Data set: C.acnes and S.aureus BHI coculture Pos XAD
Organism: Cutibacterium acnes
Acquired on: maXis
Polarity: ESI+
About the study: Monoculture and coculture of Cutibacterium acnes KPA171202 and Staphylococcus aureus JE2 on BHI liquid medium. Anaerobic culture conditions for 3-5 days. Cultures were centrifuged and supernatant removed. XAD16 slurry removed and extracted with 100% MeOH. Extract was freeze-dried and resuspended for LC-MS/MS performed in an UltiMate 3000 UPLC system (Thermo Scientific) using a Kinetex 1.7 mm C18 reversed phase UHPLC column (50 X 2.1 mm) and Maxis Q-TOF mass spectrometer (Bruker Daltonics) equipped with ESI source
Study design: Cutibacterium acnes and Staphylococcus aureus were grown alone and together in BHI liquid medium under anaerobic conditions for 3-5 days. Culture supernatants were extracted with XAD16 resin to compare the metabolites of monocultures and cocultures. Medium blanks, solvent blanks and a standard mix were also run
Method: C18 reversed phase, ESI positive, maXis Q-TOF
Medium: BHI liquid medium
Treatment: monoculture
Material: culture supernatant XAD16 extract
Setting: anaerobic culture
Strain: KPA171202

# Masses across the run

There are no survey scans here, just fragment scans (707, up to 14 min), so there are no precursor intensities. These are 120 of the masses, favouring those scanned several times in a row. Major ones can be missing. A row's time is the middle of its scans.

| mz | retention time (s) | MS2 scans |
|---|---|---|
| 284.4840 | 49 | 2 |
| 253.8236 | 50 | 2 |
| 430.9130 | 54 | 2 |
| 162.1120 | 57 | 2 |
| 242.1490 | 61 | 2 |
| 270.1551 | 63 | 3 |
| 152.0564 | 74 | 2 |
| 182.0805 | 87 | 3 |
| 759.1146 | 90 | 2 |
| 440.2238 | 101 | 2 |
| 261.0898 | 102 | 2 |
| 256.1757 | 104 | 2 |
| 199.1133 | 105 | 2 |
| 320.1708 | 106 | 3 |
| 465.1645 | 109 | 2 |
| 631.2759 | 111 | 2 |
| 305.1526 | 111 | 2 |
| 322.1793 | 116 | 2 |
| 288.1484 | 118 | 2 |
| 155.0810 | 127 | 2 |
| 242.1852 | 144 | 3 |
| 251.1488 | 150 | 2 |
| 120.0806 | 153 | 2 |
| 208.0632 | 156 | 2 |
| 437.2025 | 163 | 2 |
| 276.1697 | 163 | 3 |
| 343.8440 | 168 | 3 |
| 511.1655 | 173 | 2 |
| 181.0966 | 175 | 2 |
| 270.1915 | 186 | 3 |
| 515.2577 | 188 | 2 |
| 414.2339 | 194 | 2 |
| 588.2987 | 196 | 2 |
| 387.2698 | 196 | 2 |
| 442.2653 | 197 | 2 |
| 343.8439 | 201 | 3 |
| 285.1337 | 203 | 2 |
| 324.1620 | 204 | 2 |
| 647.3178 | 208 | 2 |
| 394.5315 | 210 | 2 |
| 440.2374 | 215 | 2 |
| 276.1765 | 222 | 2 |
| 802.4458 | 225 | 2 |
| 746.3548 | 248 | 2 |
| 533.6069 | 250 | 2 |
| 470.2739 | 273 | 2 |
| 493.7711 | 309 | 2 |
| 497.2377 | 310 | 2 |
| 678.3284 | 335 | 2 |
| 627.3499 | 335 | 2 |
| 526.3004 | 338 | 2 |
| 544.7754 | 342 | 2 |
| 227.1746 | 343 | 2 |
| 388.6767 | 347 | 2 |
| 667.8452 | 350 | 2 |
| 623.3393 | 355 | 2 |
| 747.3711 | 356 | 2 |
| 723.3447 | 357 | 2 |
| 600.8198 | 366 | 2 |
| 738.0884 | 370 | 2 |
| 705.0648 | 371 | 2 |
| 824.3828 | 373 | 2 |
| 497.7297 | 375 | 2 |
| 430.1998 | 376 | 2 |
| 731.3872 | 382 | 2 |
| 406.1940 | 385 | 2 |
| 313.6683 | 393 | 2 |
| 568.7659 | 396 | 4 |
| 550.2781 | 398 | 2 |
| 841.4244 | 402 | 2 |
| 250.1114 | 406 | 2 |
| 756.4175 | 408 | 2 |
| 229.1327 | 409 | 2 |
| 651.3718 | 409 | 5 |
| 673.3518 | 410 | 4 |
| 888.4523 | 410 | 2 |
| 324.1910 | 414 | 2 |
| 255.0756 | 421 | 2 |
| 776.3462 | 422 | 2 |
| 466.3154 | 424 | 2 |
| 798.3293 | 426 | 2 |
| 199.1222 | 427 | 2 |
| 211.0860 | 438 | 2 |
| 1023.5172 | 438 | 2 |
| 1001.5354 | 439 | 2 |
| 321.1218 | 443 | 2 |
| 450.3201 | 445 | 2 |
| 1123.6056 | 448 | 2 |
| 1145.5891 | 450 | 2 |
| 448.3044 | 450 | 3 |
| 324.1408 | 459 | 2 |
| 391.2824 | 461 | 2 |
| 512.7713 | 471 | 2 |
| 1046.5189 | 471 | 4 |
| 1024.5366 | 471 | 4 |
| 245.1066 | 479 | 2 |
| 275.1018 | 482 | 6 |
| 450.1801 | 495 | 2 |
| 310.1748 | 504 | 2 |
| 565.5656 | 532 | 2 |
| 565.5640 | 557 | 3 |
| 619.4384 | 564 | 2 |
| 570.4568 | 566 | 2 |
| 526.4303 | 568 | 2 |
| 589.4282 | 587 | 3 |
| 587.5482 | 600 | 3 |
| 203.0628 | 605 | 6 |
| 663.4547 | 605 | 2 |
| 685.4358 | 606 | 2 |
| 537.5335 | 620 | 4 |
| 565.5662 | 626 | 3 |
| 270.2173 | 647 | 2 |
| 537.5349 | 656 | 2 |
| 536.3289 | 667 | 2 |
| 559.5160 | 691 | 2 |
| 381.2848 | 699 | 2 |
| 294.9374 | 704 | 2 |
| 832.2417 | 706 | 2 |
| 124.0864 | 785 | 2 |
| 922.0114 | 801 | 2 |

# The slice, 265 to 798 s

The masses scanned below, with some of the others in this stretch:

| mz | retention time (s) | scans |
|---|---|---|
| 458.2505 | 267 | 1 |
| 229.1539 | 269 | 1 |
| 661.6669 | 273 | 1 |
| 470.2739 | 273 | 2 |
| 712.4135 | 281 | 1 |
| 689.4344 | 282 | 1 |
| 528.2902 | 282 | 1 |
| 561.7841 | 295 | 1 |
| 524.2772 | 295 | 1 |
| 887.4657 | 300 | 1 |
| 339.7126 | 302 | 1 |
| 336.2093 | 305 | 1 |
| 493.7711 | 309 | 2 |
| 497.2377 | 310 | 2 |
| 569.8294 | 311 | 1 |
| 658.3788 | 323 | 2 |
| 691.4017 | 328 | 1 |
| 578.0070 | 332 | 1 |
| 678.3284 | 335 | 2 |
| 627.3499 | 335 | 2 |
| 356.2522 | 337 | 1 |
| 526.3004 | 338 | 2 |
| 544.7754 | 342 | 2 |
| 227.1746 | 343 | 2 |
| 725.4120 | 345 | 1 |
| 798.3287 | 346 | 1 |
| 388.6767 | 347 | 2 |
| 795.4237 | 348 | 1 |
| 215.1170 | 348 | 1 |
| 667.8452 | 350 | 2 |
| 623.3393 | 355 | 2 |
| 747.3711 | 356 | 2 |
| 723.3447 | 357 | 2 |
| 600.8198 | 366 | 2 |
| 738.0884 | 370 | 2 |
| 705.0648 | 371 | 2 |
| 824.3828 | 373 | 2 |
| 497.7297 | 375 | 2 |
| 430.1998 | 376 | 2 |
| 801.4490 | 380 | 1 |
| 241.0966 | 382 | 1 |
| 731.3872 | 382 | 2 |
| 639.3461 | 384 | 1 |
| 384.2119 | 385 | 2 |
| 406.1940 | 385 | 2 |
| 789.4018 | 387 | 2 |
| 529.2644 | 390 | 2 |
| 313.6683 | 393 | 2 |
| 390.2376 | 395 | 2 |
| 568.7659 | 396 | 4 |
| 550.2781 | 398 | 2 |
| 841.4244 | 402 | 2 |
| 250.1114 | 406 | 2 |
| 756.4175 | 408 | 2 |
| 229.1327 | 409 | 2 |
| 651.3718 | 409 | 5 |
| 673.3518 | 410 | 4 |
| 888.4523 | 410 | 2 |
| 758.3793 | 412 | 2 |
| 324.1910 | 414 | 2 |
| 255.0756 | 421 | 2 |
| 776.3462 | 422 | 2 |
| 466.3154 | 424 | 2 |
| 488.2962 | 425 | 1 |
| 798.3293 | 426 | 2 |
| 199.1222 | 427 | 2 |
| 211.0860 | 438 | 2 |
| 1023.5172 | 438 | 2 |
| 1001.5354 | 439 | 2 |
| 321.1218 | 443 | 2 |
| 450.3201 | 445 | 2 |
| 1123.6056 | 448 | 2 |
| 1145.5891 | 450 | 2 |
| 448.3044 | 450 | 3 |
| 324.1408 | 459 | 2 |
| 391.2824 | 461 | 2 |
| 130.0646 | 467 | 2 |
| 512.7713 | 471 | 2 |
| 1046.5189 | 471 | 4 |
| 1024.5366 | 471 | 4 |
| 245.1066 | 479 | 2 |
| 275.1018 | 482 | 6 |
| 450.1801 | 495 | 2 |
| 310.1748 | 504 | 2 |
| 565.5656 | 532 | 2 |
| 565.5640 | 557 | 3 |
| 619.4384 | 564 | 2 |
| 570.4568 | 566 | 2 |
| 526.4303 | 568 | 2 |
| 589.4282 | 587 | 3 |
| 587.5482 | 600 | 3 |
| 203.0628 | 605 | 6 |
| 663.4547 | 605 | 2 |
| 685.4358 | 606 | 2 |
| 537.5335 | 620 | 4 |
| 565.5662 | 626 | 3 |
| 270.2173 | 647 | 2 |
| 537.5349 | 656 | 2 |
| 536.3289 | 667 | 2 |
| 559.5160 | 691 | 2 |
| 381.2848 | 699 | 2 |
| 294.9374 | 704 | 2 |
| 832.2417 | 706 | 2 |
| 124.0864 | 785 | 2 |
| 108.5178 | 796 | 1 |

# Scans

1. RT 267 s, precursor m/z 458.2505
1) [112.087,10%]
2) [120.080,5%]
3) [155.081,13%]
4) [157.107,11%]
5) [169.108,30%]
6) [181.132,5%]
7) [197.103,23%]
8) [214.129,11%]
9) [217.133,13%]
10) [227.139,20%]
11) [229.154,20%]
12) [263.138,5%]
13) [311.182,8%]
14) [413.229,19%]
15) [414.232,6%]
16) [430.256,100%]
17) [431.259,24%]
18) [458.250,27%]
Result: Likely formula C22H31N7O4 ([M+H]+, ion C22H32N7O4+).
Assigned peaks: 112.087 C5H10N3+; 120.080 C8H10N+; 155.081 C7H11N2O2+; 157.107 C6H13N4O+; 169.108 C7H13N4O+; 181.132 C10H17N2O+; 197.103 C8H13N4O2+; 214.129 C8H16N5O2+; 217.133 C13H17N2O+; 227.139 C11H19N2O3+; 229.154 C11H21N2O3+; 263.138 C14H19N2O3+ (C8H13N5O lost); 311.182 C13H23N6O3+ (C9H9NO lost); 413.229 C21H29N6O3+ (CH3NO lost); 430.256 C21H32N7O3+ (CO lost); 458.250 C22H32N7O4+ precursor

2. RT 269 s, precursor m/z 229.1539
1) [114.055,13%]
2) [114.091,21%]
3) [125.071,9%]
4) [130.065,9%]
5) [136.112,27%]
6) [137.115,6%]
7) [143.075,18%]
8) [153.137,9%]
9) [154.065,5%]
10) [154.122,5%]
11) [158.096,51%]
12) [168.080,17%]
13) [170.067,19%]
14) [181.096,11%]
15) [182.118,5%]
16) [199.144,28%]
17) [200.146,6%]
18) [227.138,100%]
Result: Tentative composition C11H21N2O3+. This spectrum alone may not be enough to confirm it.

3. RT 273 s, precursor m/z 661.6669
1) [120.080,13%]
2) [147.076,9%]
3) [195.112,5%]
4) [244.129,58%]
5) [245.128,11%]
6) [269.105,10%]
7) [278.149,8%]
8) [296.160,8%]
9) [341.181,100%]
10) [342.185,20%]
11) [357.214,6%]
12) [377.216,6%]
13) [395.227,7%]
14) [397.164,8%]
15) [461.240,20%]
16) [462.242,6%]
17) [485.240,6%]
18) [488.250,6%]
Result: Fragments with one fitting formula: 147.076 C5H11N2O3+, 120.080 C8H10N+. No formula scored well. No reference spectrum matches.

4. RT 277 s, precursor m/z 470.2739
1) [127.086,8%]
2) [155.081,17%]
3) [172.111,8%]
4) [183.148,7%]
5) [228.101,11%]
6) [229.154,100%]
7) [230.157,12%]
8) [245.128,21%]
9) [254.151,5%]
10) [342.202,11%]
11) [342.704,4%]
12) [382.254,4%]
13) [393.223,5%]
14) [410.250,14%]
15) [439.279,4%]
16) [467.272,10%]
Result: Neutral losses: C2H4O2 to 410.250. Fragments with one fitting formula: 172.111 C12H14N+, 127.086 C6H11N2O+. No formula scored well. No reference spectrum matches.

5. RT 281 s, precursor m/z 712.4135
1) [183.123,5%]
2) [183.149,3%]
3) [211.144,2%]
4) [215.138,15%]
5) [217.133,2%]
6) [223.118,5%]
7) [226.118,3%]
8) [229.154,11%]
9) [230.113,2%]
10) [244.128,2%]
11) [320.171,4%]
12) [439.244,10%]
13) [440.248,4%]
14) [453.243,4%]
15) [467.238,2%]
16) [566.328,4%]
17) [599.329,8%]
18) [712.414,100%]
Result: Tentative composition C35H54N9O7+.
Assigned peaks: 183.123 C8H15N4O+; 183.149 C10H19N2O+; 211.144 C11H19N2O2+; 215.138 C10H19N2O3+; 217.133 C13H17N2O+; 226.118 C10H16N3O3+; 229.154 C11H21N2O3+; 453.243 C20H33N6O6+; 566.328 C26H44N7O7+ (C9H10N2 lost); 712.414 C35H54N9O7+ precursor

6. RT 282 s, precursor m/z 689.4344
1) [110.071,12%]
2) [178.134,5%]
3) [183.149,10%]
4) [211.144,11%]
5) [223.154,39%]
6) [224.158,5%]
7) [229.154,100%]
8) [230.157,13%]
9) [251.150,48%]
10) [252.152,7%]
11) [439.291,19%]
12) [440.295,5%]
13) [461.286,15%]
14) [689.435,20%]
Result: Tentatively CC(C)CC(NC(=O)C1CCCN1C(=O)C(CC(C)C)NC(=O)C1CCCN1C(=O)C(CC(C)C)NC(=O)C(N)Cc1cnc[nH]1)C(=O)O or a related isomer (C34H56N8O7, [M+H]+).
Assigned peaks: 110.071 C5H8N3+; 178.134 C10H16N3+; 183.149 C10H19N2O+; 211.144 C11H19N2O2+; 229.154 C11H21N2O3+; 251.150 C12H19N4O2+; 689.435 C34H57N8O7+ precursor
Structure candidates for C34H56N8O7 [M+H]+, most likely first: CC(C)CC(NC(=O)C1CCCN1C(=O)C(CC(C)C)NC(=O)C1CCCN1C(=O)C(CC(C)C)NC(=O)C(N)Cc1cnc[nH]1)C(=O)O 31%; CC(C)CC(N)C(=O)NC(Cc1cnc[nH]1)C(=O)NC(CC(C)C)C(=O)N1CCCC1C(=O)NC(CC(C)C)C(=O)N1CCCC1C(=O)O 4%; none of these 65%

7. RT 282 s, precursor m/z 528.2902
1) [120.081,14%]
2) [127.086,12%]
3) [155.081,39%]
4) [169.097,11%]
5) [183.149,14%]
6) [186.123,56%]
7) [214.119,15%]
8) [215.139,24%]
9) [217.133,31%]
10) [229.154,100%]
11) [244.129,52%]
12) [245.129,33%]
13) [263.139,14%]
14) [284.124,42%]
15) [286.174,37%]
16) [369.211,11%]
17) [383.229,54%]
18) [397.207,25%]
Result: Fragments with one fitting formula: 120.081 C8H10N+. No formula scored well. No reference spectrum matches.

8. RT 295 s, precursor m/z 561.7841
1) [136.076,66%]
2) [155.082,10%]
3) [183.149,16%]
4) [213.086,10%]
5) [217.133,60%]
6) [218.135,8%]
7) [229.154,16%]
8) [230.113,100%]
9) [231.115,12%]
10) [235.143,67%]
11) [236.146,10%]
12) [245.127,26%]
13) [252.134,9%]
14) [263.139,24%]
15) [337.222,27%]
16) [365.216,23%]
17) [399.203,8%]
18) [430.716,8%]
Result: Fragments with one fitting formula: 136.076 C8H10NO+. Commonly read as 136.076 (tyrosine immonium), though other structures fit. No formula scored well. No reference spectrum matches.

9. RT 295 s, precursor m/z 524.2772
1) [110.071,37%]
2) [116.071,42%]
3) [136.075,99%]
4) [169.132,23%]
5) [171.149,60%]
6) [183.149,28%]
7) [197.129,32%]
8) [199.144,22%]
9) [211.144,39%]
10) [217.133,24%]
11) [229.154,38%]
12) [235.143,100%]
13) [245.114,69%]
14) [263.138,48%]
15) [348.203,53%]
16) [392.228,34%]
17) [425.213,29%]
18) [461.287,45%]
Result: Fragments with one fitting formula: 136.075 C8H10NO+, 116.071 C5H10NO2+. Commonly read as 136.075 (tyrosine immonium), though other structures fit. No formula scored well. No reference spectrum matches.

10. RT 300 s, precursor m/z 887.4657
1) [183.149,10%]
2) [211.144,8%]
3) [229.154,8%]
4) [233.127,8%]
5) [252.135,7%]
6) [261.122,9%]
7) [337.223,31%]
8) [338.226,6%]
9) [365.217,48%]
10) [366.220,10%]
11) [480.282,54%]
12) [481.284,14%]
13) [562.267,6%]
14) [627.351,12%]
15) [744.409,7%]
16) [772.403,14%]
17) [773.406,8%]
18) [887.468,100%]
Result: Likely formula C46H62N8O10 ([M+H]+, ion C46H63N8O10+). Class: Carboxylic acids and derivatives.
Assigned peaks: 183.149 C10H19N2O+; 211.144 C11H19N2O2+; 229.154 C11H21N2O3+; 233.127 C13H17N2O2+; 261.122 C14H17N2O3+; 887.468 C46H63N8O10+ precursor

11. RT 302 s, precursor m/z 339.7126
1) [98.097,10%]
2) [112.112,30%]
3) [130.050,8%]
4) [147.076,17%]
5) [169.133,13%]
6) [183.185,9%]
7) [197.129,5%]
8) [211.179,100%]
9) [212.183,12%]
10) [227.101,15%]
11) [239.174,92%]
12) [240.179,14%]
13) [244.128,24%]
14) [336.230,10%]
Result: Fragments with one fitting formula: 130.050 C5H8NO3+, 112.112 C7H14N+, 98.097 C6H12N+. No formula scored well. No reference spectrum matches.

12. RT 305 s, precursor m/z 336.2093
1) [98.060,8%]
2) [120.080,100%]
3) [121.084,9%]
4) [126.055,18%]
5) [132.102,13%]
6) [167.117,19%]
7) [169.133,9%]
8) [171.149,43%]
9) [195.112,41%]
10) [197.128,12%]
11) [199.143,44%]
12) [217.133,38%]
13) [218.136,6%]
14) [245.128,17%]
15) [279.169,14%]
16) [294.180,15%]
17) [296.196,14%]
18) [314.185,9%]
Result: Fragments with one fitting formula: 169.133 C9H17N2O+, 120.080 C8H10N+, 98.060 C5H8NO+. Commonly read as 120.080 (phenylalanine immonium), though other structures fit. No formula scored well. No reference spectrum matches.

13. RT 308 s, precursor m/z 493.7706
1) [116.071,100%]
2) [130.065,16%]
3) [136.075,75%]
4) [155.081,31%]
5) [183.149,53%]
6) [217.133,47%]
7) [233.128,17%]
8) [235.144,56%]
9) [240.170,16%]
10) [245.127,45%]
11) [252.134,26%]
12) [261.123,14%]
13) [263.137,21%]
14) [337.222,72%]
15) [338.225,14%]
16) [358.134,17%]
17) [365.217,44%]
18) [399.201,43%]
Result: Fragments with one fitting formula: 130.065 C9H8N+, 116.071 C5H10NO2+. Commonly read as 130.065 (indole methylene), though other structures fit. No formula scored well. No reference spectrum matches.

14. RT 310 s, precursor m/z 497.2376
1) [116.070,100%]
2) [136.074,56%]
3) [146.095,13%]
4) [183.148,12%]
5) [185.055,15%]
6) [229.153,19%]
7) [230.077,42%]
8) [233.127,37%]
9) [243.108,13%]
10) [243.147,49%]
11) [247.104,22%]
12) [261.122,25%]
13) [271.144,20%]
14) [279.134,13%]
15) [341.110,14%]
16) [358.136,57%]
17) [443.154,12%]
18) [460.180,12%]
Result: Fragments with one fitting formula: 146.095 C10H12N+, 116.070 C5H10NO2+. No formula scored well. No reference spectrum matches.

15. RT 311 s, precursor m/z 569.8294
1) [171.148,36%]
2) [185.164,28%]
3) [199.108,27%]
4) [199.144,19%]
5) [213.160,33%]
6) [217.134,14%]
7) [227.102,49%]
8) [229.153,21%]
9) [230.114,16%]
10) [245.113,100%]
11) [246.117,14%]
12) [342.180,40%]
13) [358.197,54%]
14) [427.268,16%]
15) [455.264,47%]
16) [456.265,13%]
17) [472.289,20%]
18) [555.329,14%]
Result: No formula scored well. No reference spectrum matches.

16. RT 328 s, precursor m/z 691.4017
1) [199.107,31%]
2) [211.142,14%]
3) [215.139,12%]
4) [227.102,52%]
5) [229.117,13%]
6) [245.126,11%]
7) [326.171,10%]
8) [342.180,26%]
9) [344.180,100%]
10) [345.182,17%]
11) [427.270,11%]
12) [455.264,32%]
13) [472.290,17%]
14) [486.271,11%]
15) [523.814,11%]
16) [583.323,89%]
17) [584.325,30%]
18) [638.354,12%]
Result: No formula scored well. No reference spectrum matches.

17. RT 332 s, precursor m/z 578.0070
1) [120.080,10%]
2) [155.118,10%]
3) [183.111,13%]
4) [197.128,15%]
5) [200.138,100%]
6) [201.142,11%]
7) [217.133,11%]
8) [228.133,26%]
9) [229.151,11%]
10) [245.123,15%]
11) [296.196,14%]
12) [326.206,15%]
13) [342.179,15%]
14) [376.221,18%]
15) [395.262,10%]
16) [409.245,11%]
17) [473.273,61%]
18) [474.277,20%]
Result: Fragments with one fitting formula: 155.118 C8H15N2O+, 120.080 C8H10N+. No formula scored well. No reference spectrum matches.

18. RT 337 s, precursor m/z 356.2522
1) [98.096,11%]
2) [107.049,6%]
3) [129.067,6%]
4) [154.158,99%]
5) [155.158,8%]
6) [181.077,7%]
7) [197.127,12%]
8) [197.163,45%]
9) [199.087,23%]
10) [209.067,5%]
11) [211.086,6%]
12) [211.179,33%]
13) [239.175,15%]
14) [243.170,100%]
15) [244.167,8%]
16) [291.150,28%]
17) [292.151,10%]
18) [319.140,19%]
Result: Fragments with one fitting formula: 154.158 C10H20N+, 107.049 C7H7O+, 98.096 C6H12N+. Candidate ion formulas, none certain: C18H34N3O4+ 0.11. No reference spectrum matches.

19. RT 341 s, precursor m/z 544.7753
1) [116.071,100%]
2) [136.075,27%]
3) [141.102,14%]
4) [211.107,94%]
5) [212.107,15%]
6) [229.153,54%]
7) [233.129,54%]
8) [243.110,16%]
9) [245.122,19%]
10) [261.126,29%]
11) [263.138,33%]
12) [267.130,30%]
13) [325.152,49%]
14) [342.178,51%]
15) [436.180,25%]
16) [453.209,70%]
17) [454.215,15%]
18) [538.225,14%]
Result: Fragments with one fitting formula: 141.102 C7H13N2O+, 116.071 C5H10NO2+. No formula scored well. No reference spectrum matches.

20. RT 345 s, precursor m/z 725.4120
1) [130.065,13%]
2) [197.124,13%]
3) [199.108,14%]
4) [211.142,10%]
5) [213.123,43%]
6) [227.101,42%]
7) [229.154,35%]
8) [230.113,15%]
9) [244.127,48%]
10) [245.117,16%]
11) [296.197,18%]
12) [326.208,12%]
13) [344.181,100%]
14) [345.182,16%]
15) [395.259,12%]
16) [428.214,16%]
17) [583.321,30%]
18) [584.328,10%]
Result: Fragments with one fitting formula: 130.065 C9H8N+. No formula scored well. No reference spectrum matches.

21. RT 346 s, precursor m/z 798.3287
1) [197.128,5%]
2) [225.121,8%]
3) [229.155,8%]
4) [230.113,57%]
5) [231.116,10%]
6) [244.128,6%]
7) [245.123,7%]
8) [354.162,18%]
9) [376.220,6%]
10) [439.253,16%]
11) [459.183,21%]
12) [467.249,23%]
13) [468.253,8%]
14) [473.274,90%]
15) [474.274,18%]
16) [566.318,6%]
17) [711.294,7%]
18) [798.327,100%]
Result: Likely formula C35H49N7O13 ([M+Na]+, ion C35H49N7NaO13+). This ion alone may not settle the call.
Assigned peaks: 197.128 C10H17N2O2+; 245.123 C9H17N4O4+; 798.327 C35H49N7NaO13+ precursor

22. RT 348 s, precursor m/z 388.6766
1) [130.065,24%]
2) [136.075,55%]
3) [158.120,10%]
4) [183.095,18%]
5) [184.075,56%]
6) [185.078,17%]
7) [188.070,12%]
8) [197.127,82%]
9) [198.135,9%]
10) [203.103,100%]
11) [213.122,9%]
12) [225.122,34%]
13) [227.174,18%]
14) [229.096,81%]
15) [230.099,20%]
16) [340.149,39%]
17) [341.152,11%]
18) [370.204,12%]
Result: Fragments with one fitting formula: 130.065 C9H8N+. Commonly read as 130.065 (indole methylene), though other structures fit. No formula scored well. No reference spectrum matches.

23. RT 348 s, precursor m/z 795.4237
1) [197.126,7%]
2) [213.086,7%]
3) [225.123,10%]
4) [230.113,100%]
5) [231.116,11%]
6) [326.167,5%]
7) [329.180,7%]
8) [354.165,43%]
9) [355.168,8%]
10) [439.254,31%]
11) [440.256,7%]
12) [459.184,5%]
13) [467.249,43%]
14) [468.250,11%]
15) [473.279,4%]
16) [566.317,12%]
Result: Likely formula C36H58N8O12 ([M+H]+, ion C36H59N8O12+).
Assigned peaks: 225.123 C11H17N2O3+
Structure candidates for C36H58N8O12 [M+H]+, most likely first: CCC(C)C(NC(=O)C(CCC(=O)O)NC(=O)C(CC(C)C)NC(=O)C1CCC(=O)N1)C(=O)NC(C(=O)N1CCCC1C(=O)NC(CC(N)=O)C(=O)O)C(C)C (in silico) 8%; CCC(C)C(NC(=O)C1CCC(=O)N1)C(=O)NC(CCC(=O)O)C(=O)NC(C(=O)NC(C(=O)N1CCCC1C(=O)NC(CC(N)=O)C(=O)O)C(C)C)C(C)CC (in silico) 3%; none of these 89%

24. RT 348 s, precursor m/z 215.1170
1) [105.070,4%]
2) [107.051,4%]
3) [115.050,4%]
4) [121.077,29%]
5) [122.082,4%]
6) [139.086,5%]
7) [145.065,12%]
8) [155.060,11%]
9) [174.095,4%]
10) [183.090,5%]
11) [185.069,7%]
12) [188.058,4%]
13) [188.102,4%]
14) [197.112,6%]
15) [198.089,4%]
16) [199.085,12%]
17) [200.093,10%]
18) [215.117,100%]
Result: Tentative composition C13H15N2O+. This spectrum alone may not be enough to confirm it.

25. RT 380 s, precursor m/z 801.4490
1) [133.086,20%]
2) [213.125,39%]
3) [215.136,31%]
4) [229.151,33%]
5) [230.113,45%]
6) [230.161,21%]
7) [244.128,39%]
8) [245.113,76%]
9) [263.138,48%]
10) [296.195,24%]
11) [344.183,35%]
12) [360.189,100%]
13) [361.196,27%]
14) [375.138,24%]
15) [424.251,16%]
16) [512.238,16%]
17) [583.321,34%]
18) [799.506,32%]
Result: Fragments with one fitting formula: 133.086 C6H13O3+. Commonly read as 133.086 (polyethylene glycol unit), though other structures fit. No formula scored well. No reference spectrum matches.

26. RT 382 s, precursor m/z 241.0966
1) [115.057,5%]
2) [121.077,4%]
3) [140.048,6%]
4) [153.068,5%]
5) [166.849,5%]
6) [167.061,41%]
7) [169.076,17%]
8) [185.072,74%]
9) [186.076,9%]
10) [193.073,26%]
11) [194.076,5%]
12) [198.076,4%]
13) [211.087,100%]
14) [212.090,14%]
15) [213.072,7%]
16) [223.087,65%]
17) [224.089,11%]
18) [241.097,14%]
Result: Neutral losses: H2O to 223.087, CH2O to 211.087. No formula scored well. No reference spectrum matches.

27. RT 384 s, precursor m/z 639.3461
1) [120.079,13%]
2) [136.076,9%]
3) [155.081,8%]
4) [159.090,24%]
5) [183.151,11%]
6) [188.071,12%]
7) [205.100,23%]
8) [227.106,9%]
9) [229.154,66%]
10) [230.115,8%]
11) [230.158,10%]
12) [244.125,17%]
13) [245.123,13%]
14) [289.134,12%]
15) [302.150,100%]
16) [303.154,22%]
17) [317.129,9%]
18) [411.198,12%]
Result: Fragments with one fitting formula: 159.090 C10H11N2+, 136.076 C8H10NO+. Commonly read as 159.090 (tryptophan immonium), though other structures fit. No formula scored well. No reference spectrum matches.

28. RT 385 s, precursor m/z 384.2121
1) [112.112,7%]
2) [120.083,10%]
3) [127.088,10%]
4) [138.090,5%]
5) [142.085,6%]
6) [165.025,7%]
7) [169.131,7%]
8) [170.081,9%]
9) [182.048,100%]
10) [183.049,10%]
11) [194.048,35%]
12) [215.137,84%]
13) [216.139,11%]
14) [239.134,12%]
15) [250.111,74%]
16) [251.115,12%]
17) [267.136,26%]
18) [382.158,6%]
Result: Likely formula C18H29N3O6 ([M+H]+, ion C18H30N3O6+).

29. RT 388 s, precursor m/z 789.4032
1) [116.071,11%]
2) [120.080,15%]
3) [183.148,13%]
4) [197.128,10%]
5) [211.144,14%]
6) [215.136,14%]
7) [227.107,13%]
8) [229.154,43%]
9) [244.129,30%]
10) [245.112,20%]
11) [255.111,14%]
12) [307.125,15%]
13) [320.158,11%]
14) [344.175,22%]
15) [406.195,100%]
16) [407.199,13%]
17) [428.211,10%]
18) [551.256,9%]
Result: Elutes with scan 28, and the two masses fit one molecule, C18H29N3O6, as [M+H]+ there and [2M+Na]+ here. So this ion is probably C36H58N6NaO12+.
Assigned peaks: 120.080 C8H10N+; 183.148 C10H19N2O+; 211.144 C11H19N2O2+; 215.136 C8H20N2NaO3+; 227.107 C15H15O2+; 229.154 C11H21N2O3+

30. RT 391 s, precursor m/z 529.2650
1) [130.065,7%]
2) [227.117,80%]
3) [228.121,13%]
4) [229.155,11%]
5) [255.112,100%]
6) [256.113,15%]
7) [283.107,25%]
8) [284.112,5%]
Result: Tentative composition C27H37N4O7+. This ion alone may not settle the call.
Assigned peaks: 130.065 C9H8N+; 227.117 C14H15N2O+; 229.155 C11H21N2O3+; 255.112 C15H15N2O2+; 283.107 C16H15N2O3+

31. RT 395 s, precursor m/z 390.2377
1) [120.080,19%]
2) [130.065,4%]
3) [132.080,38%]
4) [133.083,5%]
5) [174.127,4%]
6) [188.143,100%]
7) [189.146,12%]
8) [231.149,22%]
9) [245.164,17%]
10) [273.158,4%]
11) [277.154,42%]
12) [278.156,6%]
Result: Tentative composition C21H32N3O4+.
Assigned peaks: 120.080 C8H10N+; 130.065 C9H8N+; 132.080 C9H10N+; 174.127 C12H16N+; 188.143 C13H18N+; 231.149 C14H19N2O+ (C7H13NO3 lost); 245.164 C15H21N2O+ (C6H11NO3 lost); 273.158 C16H21N2O2+ (C5H11NO2 lost); 277.154 C15H21N2O3+ (C6H11NO lost)

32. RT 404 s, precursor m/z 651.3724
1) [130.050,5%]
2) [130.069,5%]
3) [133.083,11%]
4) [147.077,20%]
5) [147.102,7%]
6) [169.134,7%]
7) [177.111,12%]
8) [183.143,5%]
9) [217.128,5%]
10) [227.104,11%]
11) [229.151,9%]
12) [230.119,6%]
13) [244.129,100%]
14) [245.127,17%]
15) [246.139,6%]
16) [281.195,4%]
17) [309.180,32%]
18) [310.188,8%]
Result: Likely formula C31H50N6O9 ([M+H]+, ion C31H51N6O9+). This scan alone may not settle the call.
Assigned peaks: 130.050 C5H8NO3+; 147.077 C5H11N2O3+; 147.102 C7H15O3+; 217.128 C8H17N4O3+; 227.104 C11H11N6+; 244.129 C10H18N3O4+; 245.127 C14H17N2O2+

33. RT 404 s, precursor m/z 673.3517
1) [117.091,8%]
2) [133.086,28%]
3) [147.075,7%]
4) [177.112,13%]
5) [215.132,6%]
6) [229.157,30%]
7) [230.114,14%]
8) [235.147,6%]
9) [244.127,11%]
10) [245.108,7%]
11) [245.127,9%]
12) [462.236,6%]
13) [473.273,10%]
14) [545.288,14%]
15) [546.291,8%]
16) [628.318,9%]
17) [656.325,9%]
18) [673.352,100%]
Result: Elutes with scan 32, and the two masses fit one molecule, C31H50N6O9, as [M+H]+ there and [M+Na]+ here. That would make the ion C31H50N6NaO9+.
Assigned peaks: 117.091 C6H13O2+; 229.157 C16H21O+; 235.147 C18H19+; 245.127 C14H17N2O2+; 656.325 C31H47N5NaO9+ (NH3 lost); 673.352 C31H50N6NaO9+ precursor

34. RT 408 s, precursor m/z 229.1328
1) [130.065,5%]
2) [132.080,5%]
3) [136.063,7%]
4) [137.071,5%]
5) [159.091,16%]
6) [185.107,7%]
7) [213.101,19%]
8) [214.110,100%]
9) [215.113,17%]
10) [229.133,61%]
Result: [M+H]+ of C14H16N2O, probably Aureusimine B, CC(C)c1ncc(Cc2ccccc2)[nH]c1=O. Class: Diazines.
Assigned peaks: 130.065 C9H8N+ (C5H9NO lost); 132.080 C9H10N+ (C5H7NO lost); 137.071 C7H9N2O+ (C7H8 lost); 159.091 C10H11N2+ (C4H6O lost); 185.107 C12H13N2+ (C2H4O lost); 213.101 C13H13N2O+ (CH4 lost); 214.110 C13H14N2O+•; 229.133 C14H17N2O+ precursor
Structure candidates for C14H16N2O [M+H]+, most likely first: Aureusimine B, CC(C)c1ncc(Cc2ccccc2)[nH]c1=O 72%; none of these 28%

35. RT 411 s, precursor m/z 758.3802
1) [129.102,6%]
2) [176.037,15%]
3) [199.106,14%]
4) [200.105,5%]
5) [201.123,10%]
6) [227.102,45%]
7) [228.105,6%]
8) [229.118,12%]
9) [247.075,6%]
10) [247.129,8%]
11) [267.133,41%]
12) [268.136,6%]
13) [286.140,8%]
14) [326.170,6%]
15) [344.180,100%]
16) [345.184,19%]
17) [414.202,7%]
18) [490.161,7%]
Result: Tentative composition C37H53N6O11+. What was isolated is the M+1 isotope of that ion.

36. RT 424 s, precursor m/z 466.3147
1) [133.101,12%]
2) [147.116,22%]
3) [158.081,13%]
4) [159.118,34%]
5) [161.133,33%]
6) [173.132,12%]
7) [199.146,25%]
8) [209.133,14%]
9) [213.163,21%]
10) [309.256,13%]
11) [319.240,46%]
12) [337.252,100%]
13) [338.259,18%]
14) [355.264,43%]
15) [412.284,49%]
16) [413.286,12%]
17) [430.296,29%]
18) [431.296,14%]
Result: Putatively glycohyocholic acid (C26H43NO6, [M+H]+): CC(CCC(=O)NCC(=O)O)C1CCC2C3C(O)C(O)C4CC(O)CCC4(C)C3CCC12C. Compound class: Lipids and lipid-like molecules / Steroids and steroid derivatives.
Assigned peaks: 133.101 C10H13+; 147.116 C11H15+; 158.081 C7H12NO3+; 161.133 C12H17+; 173.132 C13H17+; 199.146 C15H19+; 209.133 C16H17+; 213.163 C16H21+; 309.256 C23H33+; 319.240 C24H31+; 337.252 C24H33O+; 338.259 C24H34O+•; 355.264 C24H35O2+; 412.284 C26H38NO3+ (3 H2O lost); 430.296 C26H40NO4+ (2 H2O lost)

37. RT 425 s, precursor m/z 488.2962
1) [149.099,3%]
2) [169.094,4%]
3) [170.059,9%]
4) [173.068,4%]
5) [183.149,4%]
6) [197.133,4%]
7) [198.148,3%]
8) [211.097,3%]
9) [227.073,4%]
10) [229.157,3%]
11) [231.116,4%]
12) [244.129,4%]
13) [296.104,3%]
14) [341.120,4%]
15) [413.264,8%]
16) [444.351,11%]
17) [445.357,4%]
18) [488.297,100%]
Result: Comes out with scan 36, and together they fit one molecule, C26H43NO6, as [M+H]+ there and [M+Na]+ here. The ion is then C26H43NNaO6+.

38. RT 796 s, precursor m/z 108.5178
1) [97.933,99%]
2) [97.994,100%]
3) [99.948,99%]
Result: Reads as inorganic or metal-containing ion. This scan alone may not settle the call.

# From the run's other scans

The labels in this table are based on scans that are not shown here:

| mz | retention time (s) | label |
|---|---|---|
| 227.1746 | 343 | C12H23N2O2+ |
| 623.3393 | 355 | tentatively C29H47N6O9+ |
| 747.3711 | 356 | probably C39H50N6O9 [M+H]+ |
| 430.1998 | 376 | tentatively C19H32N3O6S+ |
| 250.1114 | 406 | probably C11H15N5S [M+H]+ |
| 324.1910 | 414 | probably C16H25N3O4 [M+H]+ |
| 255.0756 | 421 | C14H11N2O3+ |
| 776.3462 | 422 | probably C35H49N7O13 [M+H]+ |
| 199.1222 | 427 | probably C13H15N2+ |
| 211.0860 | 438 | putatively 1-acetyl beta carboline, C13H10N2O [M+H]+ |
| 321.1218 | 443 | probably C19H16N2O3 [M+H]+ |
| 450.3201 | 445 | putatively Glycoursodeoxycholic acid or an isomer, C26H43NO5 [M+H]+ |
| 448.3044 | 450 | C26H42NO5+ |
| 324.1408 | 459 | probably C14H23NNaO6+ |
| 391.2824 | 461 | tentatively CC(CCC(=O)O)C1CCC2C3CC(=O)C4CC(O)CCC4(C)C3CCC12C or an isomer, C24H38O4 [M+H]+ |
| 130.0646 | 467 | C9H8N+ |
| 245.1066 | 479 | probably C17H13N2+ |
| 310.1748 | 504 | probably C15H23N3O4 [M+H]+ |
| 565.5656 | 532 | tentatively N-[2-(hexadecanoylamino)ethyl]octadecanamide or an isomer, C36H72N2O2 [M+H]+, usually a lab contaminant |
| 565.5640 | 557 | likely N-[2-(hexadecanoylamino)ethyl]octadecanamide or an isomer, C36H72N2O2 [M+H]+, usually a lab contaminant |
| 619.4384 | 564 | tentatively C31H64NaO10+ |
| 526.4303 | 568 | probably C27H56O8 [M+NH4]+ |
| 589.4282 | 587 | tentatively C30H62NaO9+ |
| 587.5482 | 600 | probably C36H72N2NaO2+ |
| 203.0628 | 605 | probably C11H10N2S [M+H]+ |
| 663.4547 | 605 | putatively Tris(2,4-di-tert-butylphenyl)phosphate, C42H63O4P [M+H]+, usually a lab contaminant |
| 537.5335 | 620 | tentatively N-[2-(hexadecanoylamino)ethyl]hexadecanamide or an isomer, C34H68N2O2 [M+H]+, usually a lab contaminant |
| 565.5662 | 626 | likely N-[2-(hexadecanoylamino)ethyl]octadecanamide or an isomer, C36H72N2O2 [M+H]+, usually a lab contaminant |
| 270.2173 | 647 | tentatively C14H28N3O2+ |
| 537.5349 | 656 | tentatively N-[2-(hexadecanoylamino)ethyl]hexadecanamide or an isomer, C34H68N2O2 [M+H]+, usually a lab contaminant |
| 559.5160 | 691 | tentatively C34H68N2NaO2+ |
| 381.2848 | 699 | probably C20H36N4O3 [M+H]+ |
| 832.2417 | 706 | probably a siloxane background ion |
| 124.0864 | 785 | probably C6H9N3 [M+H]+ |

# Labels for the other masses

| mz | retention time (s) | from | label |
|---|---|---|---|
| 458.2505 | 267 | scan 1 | probably C22H31N7O4 [M+H]+ |
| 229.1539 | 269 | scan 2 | tentatively C11H21N2O3+ |
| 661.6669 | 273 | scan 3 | unknown |
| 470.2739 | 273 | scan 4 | unknown |
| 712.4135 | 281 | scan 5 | tentatively C35H54N9O7+ |
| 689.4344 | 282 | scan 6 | tentatively CC(C)CC(NC(=O)C1CCCN1C(=O)C(CC(C)C)NC(=O)C1CCCN1C(=O)C(CC(C)C)NC(=O)C(N)Cc1cnc[nH]1)C(=O)O or an isomer, C34H56N8O7 [M+H]+ |
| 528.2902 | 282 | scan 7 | unknown |
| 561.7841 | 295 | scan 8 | unknown |
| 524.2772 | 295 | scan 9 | unknown |
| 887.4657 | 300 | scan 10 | probably C46H62N8O10 [M+H]+ |
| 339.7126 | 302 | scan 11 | unknown |
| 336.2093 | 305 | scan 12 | unknown |
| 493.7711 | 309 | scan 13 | unknown |
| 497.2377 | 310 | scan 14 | unknown |
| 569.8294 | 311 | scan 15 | unknown |
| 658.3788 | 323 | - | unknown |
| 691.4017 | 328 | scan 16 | unknown |
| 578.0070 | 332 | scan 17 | unknown |
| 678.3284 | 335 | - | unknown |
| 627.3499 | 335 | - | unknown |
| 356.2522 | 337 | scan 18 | unknown |
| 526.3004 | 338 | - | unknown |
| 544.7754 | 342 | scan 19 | unknown |
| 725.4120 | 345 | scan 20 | unknown |
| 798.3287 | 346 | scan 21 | probably C35H49N7O13 [M+Na]+ |
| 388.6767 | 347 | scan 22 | unknown |
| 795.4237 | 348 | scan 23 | probably C36H58N8O12 [M+H]+ |
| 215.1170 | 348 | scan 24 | tentatively C13H15N2O+ |
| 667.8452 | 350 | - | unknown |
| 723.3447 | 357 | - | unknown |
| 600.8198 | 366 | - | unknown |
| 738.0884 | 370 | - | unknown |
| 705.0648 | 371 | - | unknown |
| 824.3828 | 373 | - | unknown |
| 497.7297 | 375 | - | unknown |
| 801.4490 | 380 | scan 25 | unknown |
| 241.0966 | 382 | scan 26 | unknown |
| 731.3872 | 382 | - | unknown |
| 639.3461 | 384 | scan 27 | unknown |
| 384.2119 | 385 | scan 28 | probably C18H29N3O6 [M+H]+ |
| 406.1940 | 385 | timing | probably [M+Na]+ of the molecule that gives 384.2119 (C18H29N3O6) |
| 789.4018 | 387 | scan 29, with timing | probably [2M+Na]+ of the molecule that gives 384.2119 (C18H29N3O6) |
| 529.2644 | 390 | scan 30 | tentatively C27H37N4O7+ |
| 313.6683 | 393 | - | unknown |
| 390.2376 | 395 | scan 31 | tentatively C21H32N3O4+ |
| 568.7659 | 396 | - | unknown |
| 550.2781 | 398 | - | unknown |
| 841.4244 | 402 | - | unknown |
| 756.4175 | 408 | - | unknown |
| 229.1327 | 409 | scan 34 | likely Aureusimine B, C14H16N2O [M+H]+ |
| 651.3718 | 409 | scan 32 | probably C31H50N6O9 [M+H]+ |
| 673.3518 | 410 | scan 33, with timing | probably [M+Na]+ of the molecule that gives 651.3718 (C31H50N6O9) |
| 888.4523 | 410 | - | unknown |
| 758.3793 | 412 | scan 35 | perhaps an isotope peak of C37H53N6O11+ |
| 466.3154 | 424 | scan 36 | putatively glycohyocholic acid, C26H43NO6 [M+H]+ |
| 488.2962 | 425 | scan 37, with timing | probably [M+Na]+ of the molecule that gives 466.3154 (putatively glycohyocholic acid) |
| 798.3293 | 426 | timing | probably [M+Na]+ of the molecule that gives 776.3462 (C35H49N7O13) |
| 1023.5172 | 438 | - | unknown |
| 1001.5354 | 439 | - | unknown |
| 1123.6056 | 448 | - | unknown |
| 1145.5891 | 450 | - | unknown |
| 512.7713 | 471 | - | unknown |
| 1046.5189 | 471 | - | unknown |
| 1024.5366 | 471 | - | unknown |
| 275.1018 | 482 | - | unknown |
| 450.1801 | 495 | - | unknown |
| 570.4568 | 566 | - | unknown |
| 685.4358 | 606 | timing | probably [M+Na]+ of the molecule that gives 663.4547 (putatively Tris(2,4-di-tert-butylphenyl)phosphate), usually a lab contaminant |
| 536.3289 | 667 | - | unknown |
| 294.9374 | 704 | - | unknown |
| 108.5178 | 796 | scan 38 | probably an inorganic or metal-containing ion |

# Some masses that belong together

- At 385 s, 3 masses probably come from one molecule, C18H29N3O6: 384.2119 [M+H]+, 406.1940 [M+Na]+ and 789.4018 [2M+Na]+.
- At 409 s, 2 masses probably come from one molecule, C31H50N6O9: 651.3718 [M+H]+ and 673.3518 [M+Na]+.
- At 422 s, 2 masses probably come from one molecule, C35H49N7O13: 776.3462 [M+H]+ and 798.3293 [M+Na]+.
- At 424 s, 2 masses probably come from one molecule, putatively glycohyocholic acid (C26H43NO6): 466.3154 [M+H]+ and 488.2962 [M+Na]+.
- At 605 s, 2 masses probably come from one molecule, putatively Tris(2,4-di-tert-butylphenyl)phosphate (C42H63O4P), usually a lab contaminant: 663.4547 [M+H]+ and 685.4358 [M+Na]+.